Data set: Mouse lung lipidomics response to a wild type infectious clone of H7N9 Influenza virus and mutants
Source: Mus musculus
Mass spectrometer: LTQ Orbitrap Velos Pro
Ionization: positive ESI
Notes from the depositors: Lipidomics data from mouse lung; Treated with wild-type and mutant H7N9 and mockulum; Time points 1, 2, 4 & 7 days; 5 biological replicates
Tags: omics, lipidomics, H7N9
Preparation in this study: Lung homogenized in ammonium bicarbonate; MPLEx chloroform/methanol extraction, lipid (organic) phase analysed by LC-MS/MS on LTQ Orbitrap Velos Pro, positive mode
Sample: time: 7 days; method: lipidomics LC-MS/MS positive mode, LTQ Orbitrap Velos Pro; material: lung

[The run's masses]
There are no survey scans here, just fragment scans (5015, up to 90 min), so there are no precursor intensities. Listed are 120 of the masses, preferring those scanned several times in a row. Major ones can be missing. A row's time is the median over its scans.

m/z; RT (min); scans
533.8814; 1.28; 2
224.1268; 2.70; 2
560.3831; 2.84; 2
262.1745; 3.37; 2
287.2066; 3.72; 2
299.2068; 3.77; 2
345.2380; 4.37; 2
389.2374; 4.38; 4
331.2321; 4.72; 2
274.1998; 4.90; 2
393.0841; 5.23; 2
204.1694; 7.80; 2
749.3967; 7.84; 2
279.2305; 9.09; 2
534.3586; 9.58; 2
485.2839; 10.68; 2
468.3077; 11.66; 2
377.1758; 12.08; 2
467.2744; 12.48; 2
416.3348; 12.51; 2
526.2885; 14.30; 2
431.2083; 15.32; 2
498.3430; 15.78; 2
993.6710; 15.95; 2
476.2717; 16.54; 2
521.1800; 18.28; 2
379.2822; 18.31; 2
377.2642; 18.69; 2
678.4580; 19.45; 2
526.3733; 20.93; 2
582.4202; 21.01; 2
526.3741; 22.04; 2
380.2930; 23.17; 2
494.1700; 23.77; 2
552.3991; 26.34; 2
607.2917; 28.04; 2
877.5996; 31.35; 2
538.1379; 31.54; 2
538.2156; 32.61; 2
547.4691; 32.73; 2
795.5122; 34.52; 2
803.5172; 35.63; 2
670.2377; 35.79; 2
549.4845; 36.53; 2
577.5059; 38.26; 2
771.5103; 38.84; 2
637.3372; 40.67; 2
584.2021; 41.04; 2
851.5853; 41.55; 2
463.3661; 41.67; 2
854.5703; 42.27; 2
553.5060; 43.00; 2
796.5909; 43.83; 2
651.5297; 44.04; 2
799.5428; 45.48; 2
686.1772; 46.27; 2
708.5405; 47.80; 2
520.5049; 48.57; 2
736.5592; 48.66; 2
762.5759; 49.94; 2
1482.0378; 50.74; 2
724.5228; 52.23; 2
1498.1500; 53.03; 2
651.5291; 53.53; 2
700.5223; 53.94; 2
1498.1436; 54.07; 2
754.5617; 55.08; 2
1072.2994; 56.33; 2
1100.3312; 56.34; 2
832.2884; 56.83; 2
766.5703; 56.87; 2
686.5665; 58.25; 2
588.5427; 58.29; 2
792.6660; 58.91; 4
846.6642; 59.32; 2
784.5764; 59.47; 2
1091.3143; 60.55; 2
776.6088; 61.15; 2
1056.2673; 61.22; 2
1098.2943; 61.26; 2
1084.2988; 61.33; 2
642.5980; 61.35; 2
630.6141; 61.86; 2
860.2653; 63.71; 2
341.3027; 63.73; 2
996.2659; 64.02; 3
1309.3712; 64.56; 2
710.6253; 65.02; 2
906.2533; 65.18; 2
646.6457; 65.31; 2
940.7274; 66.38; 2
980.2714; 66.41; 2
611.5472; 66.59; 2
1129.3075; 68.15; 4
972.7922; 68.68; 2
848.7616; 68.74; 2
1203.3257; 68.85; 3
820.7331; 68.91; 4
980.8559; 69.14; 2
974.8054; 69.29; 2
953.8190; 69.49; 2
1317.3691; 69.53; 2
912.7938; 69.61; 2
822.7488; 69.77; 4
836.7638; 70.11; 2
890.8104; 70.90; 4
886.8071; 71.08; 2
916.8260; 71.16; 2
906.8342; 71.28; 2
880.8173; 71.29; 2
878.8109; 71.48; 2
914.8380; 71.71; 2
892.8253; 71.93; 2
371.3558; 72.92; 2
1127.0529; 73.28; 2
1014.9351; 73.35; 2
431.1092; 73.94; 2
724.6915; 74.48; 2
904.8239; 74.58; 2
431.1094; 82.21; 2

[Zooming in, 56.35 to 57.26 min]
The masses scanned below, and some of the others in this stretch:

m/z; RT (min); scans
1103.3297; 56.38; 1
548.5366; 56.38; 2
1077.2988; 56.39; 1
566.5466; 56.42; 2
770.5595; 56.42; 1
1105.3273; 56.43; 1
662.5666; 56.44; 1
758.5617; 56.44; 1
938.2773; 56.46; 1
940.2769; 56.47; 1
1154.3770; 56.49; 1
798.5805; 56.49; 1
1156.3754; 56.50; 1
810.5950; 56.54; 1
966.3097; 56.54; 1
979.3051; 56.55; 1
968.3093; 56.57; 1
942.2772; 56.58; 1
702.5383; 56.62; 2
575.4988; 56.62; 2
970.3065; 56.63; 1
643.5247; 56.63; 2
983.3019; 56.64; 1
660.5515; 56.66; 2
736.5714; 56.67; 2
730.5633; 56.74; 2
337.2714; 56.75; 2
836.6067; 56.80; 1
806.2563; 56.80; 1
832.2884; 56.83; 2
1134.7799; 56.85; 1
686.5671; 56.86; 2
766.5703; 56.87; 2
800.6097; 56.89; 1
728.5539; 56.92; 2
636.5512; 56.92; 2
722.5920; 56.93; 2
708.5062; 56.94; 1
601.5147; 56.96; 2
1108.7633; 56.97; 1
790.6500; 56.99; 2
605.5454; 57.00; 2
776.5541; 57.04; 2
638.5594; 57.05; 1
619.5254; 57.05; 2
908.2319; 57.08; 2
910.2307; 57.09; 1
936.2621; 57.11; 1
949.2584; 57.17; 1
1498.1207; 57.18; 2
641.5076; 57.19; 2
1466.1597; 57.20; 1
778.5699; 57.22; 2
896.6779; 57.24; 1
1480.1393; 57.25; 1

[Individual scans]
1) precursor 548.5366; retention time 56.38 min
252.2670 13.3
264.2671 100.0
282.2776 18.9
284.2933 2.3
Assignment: [M+H-H2O]+ of Cer 18:1;O2/18:0, C36H71NO3 (rule-based lipid annotation).
Peak formulas, by exact mass: m/z 282.2776 C18H36NO+; m/z 264.2671 C18H34N+; m/z 252.2670 C17H34N+

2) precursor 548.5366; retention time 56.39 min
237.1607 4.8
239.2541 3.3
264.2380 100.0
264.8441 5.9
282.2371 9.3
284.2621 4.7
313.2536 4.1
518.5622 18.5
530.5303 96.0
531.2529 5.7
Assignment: The ion is C36H70NO2+. This scan alone may not settle the call. Much of the strong signal is not assigned to this ion.

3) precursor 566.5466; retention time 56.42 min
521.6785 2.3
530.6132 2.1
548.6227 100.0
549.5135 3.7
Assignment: Best ion formula, uncertain: C36H72NO3+. Much of the strong signal is not assigned to this ion.

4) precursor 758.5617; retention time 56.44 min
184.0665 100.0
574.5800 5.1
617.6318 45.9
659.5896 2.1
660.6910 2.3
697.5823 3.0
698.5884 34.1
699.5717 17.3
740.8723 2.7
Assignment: Best ion formula, uncertain: C42H81NO8P+.

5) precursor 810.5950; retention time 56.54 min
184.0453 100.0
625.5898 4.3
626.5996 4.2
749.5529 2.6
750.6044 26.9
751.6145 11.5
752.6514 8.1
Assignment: Best ion formula, uncertain: C46H85NO8P+. This scan alone may not settle the call.

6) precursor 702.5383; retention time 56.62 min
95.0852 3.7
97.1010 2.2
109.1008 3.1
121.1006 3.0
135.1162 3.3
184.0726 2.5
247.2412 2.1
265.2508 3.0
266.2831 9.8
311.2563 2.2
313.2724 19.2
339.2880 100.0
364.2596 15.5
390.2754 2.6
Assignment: C39H77NO7P+; most likely C39H76NO7P as [M+H]+. No structure assigned.
Peak formulas, by exact mass: m/z 364.2596 C18H39NO4P+; m/z 339.2880 C21H39O3+; m/z 313.2724 C19H37O3+; m/z 266.2831 C18H36N+

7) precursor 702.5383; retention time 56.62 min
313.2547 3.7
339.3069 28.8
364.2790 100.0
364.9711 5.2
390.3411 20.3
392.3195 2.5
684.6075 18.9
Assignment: The ion is C39H77NO7P+. This scan alone may not settle the call.

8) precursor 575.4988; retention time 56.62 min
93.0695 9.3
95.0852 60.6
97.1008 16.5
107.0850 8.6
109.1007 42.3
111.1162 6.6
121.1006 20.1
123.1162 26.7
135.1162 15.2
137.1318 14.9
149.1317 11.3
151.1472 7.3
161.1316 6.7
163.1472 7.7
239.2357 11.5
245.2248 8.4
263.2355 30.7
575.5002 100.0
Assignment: The ion is C37H67O4+.
Peak formulas, by exact mass: m/z 575.5002 C37H67O4+ (precursor); m/z 263.2355 C18H31O+; m/z 245.2248 C18H29+; m/z 239.2357 C16H31O+; m/z 163.1472 C12H19+; m/z 161.1316 C12H17+; m/z 151.1472 C11H19+; m/z 149.1317 C11H17+; m/z 137.1318 C10H17+; m/z 135.1162 C10H15+; m/z 123.1162 C9H15+; m/z 121.1006 C9H13+; m/z 111.1162 C8H15+; m/z 109.1007 C8H13+; m/z 107.0850 C8H11+; m/z 97.1008 C7H13+; m/z 95.0852 C7H11+; m/z 93.0695 C7H9+

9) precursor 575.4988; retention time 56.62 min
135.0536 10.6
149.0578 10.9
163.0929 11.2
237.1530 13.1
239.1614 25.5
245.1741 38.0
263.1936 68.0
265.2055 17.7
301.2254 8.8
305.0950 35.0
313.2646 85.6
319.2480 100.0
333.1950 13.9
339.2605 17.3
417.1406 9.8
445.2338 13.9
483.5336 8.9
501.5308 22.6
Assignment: Best ion formula, uncertain: C37H67O4+. This scan alone may not settle the call. Much of the strong signal is not assigned to this ion.

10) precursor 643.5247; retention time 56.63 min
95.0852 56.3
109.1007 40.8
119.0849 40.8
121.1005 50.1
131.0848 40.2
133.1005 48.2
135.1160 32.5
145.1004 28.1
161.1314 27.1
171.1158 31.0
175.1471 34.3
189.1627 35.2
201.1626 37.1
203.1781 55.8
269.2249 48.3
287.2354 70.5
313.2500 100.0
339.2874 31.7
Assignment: C41H71O5+; most likely C41H70O5 as [M+H]+. No structure assigned.
Peak formulas, by exact mass: m/z 339.2874 C21H39O3+; m/z 313.2500 C22H33O+; m/z 287.2354 C20H31O+; m/z 269.2249 C20H29+; m/z 203.1781 C15H23+; m/z 201.1626 C15H21+; m/z 189.1627 C14H21+; m/z 175.1471 C13H19+; m/z 171.1158 C13H15+; m/z 161.1314 C12H17+; m/z 145.1004 C11H13+; m/z 135.1160 C10H15+; m/z 133.1005 C10H13+; m/z 131.0848 C10H11+; m/z 121.1005 C9H13+; m/z 119.0849 C9H11+; m/z 109.1007 C8H13+; m/z 95.0852 C7H11+

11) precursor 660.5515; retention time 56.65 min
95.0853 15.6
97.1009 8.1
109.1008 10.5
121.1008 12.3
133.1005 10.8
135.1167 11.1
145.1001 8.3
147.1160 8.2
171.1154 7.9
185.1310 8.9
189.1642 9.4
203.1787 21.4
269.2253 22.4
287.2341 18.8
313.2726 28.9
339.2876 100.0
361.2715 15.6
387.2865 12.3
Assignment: Elutes with scan 10, and together they fit one molecule, C41H70O5, as [M+H]+ there and [M+NH4]+ here. That would make the ion C41H74NO5+.
Peak formulas, by exact mass: m/z 387.2865 C25H39O3+; m/z 361.2715 C23H37O3+; m/z 339.2876 C21H39O3+; m/z 313.2726 C19H37O3+; m/z 269.2253 C20H29+; m/z 203.1787 C15H23+; m/z 185.1310 C14H17+; m/z 171.1154 C13H15+; m/z 147.1160 C11H15+; m/z 145.1001 C11H13+; m/z 135.1167 C10H15+; m/z 133.1005 C10H13+; m/z 121.1008 C9H13+; m/z 109.1008 C8H13+; m/z 97.1009 C7H13+; m/z 95.0853 C7H11+

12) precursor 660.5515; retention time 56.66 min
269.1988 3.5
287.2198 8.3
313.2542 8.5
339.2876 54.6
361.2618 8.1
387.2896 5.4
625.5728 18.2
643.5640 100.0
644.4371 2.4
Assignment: Appears at about the same time as scan 10, and together they fit one molecule, C41H70O5, as [M+H]+ there and [M+NH4]+ here. The ion is then C41H74NO5+.

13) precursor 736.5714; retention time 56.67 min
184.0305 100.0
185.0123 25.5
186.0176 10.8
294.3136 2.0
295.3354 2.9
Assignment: Candidate ion formulas, none certain: C40H84NO6P2+, score 0.26.

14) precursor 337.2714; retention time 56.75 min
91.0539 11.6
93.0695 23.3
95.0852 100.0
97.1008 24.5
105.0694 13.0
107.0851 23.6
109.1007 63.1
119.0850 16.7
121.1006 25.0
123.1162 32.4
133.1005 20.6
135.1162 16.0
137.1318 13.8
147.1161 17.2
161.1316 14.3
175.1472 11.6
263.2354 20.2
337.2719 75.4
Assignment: The ion is C21H37O3+.
Peak formulas, by exact mass: m/z 337.2719 C21H37O3+ (precursor); m/z 263.2354 C18H31O+ loss of C3H6O2; m/z 175.1472 C13H19+ loss of C8H18O3; m/z 161.1316 C12H17+ loss of C9H20O3; m/z 147.1161 C11H15+ loss of C10H22O3; m/z 137.1318 C10H17+; m/z 135.1162 C10H15+; m/z 133.1005 C10H13+; m/z 123.1162 C9H15+; m/z 121.1006 C9H13+; m/z 119.0850 C9H11+; m/z 109.1007 C8H13+; m/z 107.0851 C8H11+; m/z 105.0694 C8H9+; m/z 97.1008 C7H13+; m/z 95.0852 C7H11+; m/z 93.0695 C7H9+; m/z 91.0539 C7H7+

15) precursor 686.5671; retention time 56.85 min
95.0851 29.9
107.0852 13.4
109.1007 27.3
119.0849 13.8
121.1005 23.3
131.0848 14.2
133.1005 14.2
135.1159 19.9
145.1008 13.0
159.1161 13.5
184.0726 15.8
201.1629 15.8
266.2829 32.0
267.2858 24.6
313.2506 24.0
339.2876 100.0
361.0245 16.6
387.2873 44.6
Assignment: The ion is C43H76NO5+.
Peak formulas, by exact mass: m/z 387.2873 C25H39O3+; m/z 339.2876 C21H39O3+; m/z 313.2506 C22H33O+; m/z 266.2829 C18H36N+; m/z 201.1629 C15H21+; m/z 159.1161 C12H15+; m/z 145.1008 C11H13+; m/z 135.1159 C10H15+; m/z 133.1005 C10H13+; m/z 131.0848 C10H11+; m/z 121.1005 C9H13+; m/z 119.0849 C9H11+; m/z 109.1007 C8H13+; m/z 107.0852 C8H11+; m/z 95.0851 C7H11+

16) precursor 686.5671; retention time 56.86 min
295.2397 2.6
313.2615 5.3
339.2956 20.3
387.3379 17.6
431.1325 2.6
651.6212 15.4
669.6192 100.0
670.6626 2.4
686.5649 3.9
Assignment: The ion is C43H76NO5+. This scan alone may not settle the call. Much of the strong signal is not assigned to this ion.

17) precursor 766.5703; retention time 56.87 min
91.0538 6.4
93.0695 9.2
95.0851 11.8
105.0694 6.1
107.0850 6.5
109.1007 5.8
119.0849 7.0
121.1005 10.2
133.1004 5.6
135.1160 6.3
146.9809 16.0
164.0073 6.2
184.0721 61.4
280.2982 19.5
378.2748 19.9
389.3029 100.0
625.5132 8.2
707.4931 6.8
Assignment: The ion is C44H81NO7P+.
Peak formulas, by exact mass: m/z 389.3029 C25H41O3+; m/z 378.2748 C19H41NO4P+; m/z 280.2982 C19H38N+; m/z 184.0721 C5H15NO4P+; m/z 135.1160 C10H15+; m/z 133.1004 C10H13+; m/z 121.1005 C9H13+; m/z 119.0849 C9H11+; m/z 109.1007 C8H13+; m/z 107.0850 C8H11+; m/z 105.0694 C8H9+; m/z 95.0851 C7H11+; m/z 93.0695 C7H9+; m/z 91.0538 C7H7+

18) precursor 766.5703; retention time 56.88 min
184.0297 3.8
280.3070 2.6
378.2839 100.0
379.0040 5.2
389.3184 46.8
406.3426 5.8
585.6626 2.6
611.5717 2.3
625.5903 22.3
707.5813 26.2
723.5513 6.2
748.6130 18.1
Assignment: The ion is C44H81NO7P+. This scan alone may not settle the call.

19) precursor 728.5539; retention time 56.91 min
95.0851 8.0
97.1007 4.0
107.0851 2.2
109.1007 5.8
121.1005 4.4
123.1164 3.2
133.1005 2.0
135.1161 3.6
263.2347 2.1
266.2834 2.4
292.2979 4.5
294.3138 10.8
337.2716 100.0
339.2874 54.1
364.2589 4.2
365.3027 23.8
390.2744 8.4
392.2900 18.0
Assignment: C41H79NO7P+; most likely C41H78NO7P as [M+H]+. No structure assigned.
Peak formulas, by exact mass: m/z 392.2900 C20H43NO4P+; m/z 390.2744 C20H41NO4P+; m/z 365.3027 C23H41O3+; m/z 364.2589 C18H39NO4P+; m/z 339.2874 C21H39O3+; m/z 337.2716 C21H37O3+; m/z 294.3138 C20H40N+; m/z 292.2979 C20H38N+; m/z 121.1005 C9H13+; m/z 109.1007 C8H13+; m/z 95.0851 C7H11+

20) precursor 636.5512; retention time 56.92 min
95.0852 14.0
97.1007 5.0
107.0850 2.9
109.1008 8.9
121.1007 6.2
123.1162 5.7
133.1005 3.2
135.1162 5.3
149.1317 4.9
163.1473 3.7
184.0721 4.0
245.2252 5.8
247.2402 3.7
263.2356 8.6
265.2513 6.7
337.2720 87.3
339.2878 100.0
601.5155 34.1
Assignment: [M+NH4]+ of DG 18:1_18:2, C39H70O5 (rule-based lipid annotation).
Peak formulas, by exact mass: m/z 601.5155 C39H69O4+ loss of H2O + NH3; m/z 339.2878 C21H39O3+; m/z 337.2720 C21H37O3+; m/z 265.2513 C18H33O+; m/z 263.2356 C18H31O+; m/z 245.2252 C18H29+; m/z 149.1317 C11H17+; m/z 135.1162 C10H15+; m/z 123.1162 C9H15+; m/z 121.1007 C9H13+; m/z 109.1008 C8H13+; m/z 97.1007 C7H13+; m/z 95.0852 C7H11+

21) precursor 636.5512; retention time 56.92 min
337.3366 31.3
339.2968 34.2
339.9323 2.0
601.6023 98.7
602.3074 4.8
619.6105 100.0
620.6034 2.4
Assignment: The ion is C39H74NO5+. This scan alone may not settle the call. Much of the strong signal is not assigned to this ion.

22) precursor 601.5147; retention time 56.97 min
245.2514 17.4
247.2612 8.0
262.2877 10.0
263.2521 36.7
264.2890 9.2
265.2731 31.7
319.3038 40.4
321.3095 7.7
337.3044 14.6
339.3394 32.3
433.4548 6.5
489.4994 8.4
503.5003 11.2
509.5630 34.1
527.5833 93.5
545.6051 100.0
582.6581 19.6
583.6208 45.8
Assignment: Best ion formula, uncertain: C39H69O4+. Much of the strong signal is not assigned to this ion.

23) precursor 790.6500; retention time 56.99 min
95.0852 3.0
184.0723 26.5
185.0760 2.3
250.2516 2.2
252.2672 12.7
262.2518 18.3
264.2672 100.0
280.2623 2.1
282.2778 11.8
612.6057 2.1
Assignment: Best ion formula, uncertain: C48H88NO7+.
Peak formulas, by exact mass: m/z 282.2778 C18H36NO+; m/z 264.2672 C18H34N+; m/z 262.2518 C18H32N+; m/z 252.2672 C17H34N+

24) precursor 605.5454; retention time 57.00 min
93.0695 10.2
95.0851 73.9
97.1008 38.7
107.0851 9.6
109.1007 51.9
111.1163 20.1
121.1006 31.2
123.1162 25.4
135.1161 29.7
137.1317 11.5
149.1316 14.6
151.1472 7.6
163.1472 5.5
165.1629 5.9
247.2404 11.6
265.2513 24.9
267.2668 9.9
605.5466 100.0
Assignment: The ion is C39H73O4+. Class: Glycerolipids.
Peak formulas, by exact mass: m/z 605.5466 C39H73O4+ (precursor); m/z 267.2668 C18H35O+; m/z 265.2513 C18H33O+; m/z 247.2404 C18H31+; m/z 165.1629 C12H21+; m/z 163.1472 C12H19+; m/z 151.1472 C11H19+; m/z 149.1316 C11H17+; m/z 137.1317 C10H17+; m/z 135.1161 C10H15+; m/z 123.1162 C9H15+; m/z 121.1006 C9H13+; m/z 111.1163 C8H15+; m/z 109.1007 C8H13+; m/z 107.0851 C8H11+; m/z 97.1008 C7H13+; m/z 95.0851 C7H11+; m/z 93.0695 C7H9+

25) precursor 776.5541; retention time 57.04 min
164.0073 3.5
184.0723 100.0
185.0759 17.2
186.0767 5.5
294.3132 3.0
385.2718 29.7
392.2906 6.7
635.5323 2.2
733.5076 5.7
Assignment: The ion is C45H79NO7P+. Class: Glycerophospholipids.
Peak formulas, by exact mass: m/z 392.2906 C20H43NO4P+; m/z 385.2718 C25H37O3+; m/z 184.0723 C5H15NO4P+

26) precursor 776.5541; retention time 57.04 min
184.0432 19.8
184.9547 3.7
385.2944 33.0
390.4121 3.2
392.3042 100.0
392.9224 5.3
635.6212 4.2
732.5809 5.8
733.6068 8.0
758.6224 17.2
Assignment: The ion is C45H79NO7P+. This scan alone may not settle the call.

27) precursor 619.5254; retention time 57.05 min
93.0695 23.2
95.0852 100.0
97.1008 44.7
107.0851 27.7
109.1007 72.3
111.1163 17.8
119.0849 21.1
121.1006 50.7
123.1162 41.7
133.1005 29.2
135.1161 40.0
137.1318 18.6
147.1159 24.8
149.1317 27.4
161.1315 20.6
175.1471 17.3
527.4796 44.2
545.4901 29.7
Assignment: Best ion formula, uncertain: C39H71O5+.
Peak formulas, by exact mass: m/z 545.4901 C36H65O3+ loss of C3H6O2; m/z 527.4796 C36H63O2+ loss of C3H8O3; m/z 175.1471 C13H19+; m/z 161.1315 C12H17+; m/z 149.1317 C11H17+; m/z 147.1159 C11H15+; m/z 137.1318 C10H17+; m/z 135.1161 C10H15+; m/z 133.1005 C10H13+; m/z 123.1162 C9H15+; m/z 121.1006 C9H13+; m/z 119.0849 C9H11+; m/z 111.1163 C8H15+; m/z 109.1007 C8H13+; m/z 107.0851 C8H11+; m/z 97.1008 C7H13+; m/z 95.0852 C7H11+; m/z 93.0695 C7H9+

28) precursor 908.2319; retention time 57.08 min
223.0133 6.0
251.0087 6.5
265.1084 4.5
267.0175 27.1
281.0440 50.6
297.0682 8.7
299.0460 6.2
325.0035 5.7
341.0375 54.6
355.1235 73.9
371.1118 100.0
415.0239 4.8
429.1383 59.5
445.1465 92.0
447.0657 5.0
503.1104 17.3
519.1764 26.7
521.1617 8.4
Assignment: Reads as siloxane background ion. This scan alone may not settle the call.

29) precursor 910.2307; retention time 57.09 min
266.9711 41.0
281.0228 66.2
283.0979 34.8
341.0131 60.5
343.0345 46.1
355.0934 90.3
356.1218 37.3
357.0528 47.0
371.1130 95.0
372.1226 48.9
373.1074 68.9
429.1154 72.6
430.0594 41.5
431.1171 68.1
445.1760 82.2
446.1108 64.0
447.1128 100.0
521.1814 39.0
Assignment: Reads as siloxane background ion. This scan alone may not settle the call.

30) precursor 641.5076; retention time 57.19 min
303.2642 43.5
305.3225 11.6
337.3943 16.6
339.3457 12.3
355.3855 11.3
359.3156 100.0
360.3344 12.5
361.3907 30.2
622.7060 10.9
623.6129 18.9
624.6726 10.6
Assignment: Best ion formula, uncertain: C39H70NaO5+. This scan alone may not settle the call.

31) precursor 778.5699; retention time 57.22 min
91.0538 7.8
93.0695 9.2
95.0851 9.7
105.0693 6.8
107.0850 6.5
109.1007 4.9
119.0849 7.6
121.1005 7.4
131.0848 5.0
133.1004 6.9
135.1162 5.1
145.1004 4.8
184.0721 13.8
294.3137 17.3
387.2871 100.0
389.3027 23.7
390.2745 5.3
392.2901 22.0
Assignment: The ion is C45H81NO7P+.
Peak formulas, by exact mass: m/z 392.2901 C20H43NO4P+; m/z 390.2745 C20H41NO4P+; m/z 389.3027 C25H41O3+; m/z 387.2871 C25H39O3+; m/z 294.3137 C20H40N+; m/z 184.0721 C5H15NO4P+; m/z 145.1004 C11H13+; m/z 135.1162 C10H15+; m/z 133.1004 C10H13+; m/z 131.0848 C10H11+; m/z 121.1005 C9H13+; m/z 119.0849 C9H11+; m/z 109.1007 C8H13+; m/z 107.0850 C8H11+; m/z 105.0693 C8H9+; m/z 95.0851 C7H11+; m/z 93.0695 C7H9+; m/z 91.0538 C7H7+

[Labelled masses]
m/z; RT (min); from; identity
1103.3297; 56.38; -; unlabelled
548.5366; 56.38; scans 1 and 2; Cer 18:1;O2/18:0, C36H71NO3 [M+H-H2O]+
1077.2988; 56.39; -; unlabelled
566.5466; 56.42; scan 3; tentatively C36H72NO3+ (the spectrum may be mixed)
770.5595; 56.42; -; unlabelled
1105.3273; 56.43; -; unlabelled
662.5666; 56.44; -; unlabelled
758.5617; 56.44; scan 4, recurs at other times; tentatively C42H81NO8P+ (perhaps background, or a peak's tail)
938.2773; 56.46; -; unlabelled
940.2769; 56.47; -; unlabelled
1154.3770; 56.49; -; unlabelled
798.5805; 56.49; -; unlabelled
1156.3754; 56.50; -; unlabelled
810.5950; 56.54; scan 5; tentatively C46H85NO8P+
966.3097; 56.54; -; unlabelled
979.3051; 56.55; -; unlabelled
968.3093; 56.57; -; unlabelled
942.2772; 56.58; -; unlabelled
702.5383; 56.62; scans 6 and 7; probably C39H76NO7P [M+H]+
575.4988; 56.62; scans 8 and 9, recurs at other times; C37H67O4+ (perhaps background, or a peak's tail)
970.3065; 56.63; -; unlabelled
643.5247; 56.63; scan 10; probably C41H70O5 [M+H]+
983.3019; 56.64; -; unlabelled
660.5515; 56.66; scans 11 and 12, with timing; probably [M+NH4]+ of the molecule that gives 643.5247 (C41H70O5)
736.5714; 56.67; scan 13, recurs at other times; unlabelled (perhaps background, or a peak's tail)
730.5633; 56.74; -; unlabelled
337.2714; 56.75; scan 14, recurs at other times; C21H37O3+ (perhaps background, or a peak's tail)
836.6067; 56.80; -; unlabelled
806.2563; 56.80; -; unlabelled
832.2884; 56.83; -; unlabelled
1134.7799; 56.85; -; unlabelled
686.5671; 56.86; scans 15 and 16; C43H76NO5+
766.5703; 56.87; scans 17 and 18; C44H81NO7P+
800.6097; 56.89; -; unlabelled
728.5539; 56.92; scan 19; probably C41H78NO7P [M+H]+
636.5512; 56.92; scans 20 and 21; DG 18:1_18:2, C39H70O5 [M+NH4]+
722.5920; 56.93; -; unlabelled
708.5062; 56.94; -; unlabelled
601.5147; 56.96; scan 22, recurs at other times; tentatively C39H69O4+ (the spectrum may be mixed) (perhaps background, or a peak's tail)
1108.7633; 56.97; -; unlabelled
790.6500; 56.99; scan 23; tentatively C48H88NO7+
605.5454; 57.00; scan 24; C39H73O4+
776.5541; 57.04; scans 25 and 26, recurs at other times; C45H79NO7P+ (perhaps background, or a peak's tail)
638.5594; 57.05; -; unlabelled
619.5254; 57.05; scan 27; tentatively C39H71O5+
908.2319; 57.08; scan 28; probably a siloxane background ion
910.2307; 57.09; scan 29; probably a siloxane background ion
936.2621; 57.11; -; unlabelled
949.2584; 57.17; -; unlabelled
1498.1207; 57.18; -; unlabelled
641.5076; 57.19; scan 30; tentatively C39H70NaO5+
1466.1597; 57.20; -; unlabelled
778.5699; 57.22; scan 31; C45H81NO7P+
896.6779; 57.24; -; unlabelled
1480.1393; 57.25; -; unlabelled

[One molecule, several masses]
- At 56.63 min, 2 masses probably come from one molecule, C41H70O5: 643.5247 [M+H]+ and 660.5515 [M+NH4]+.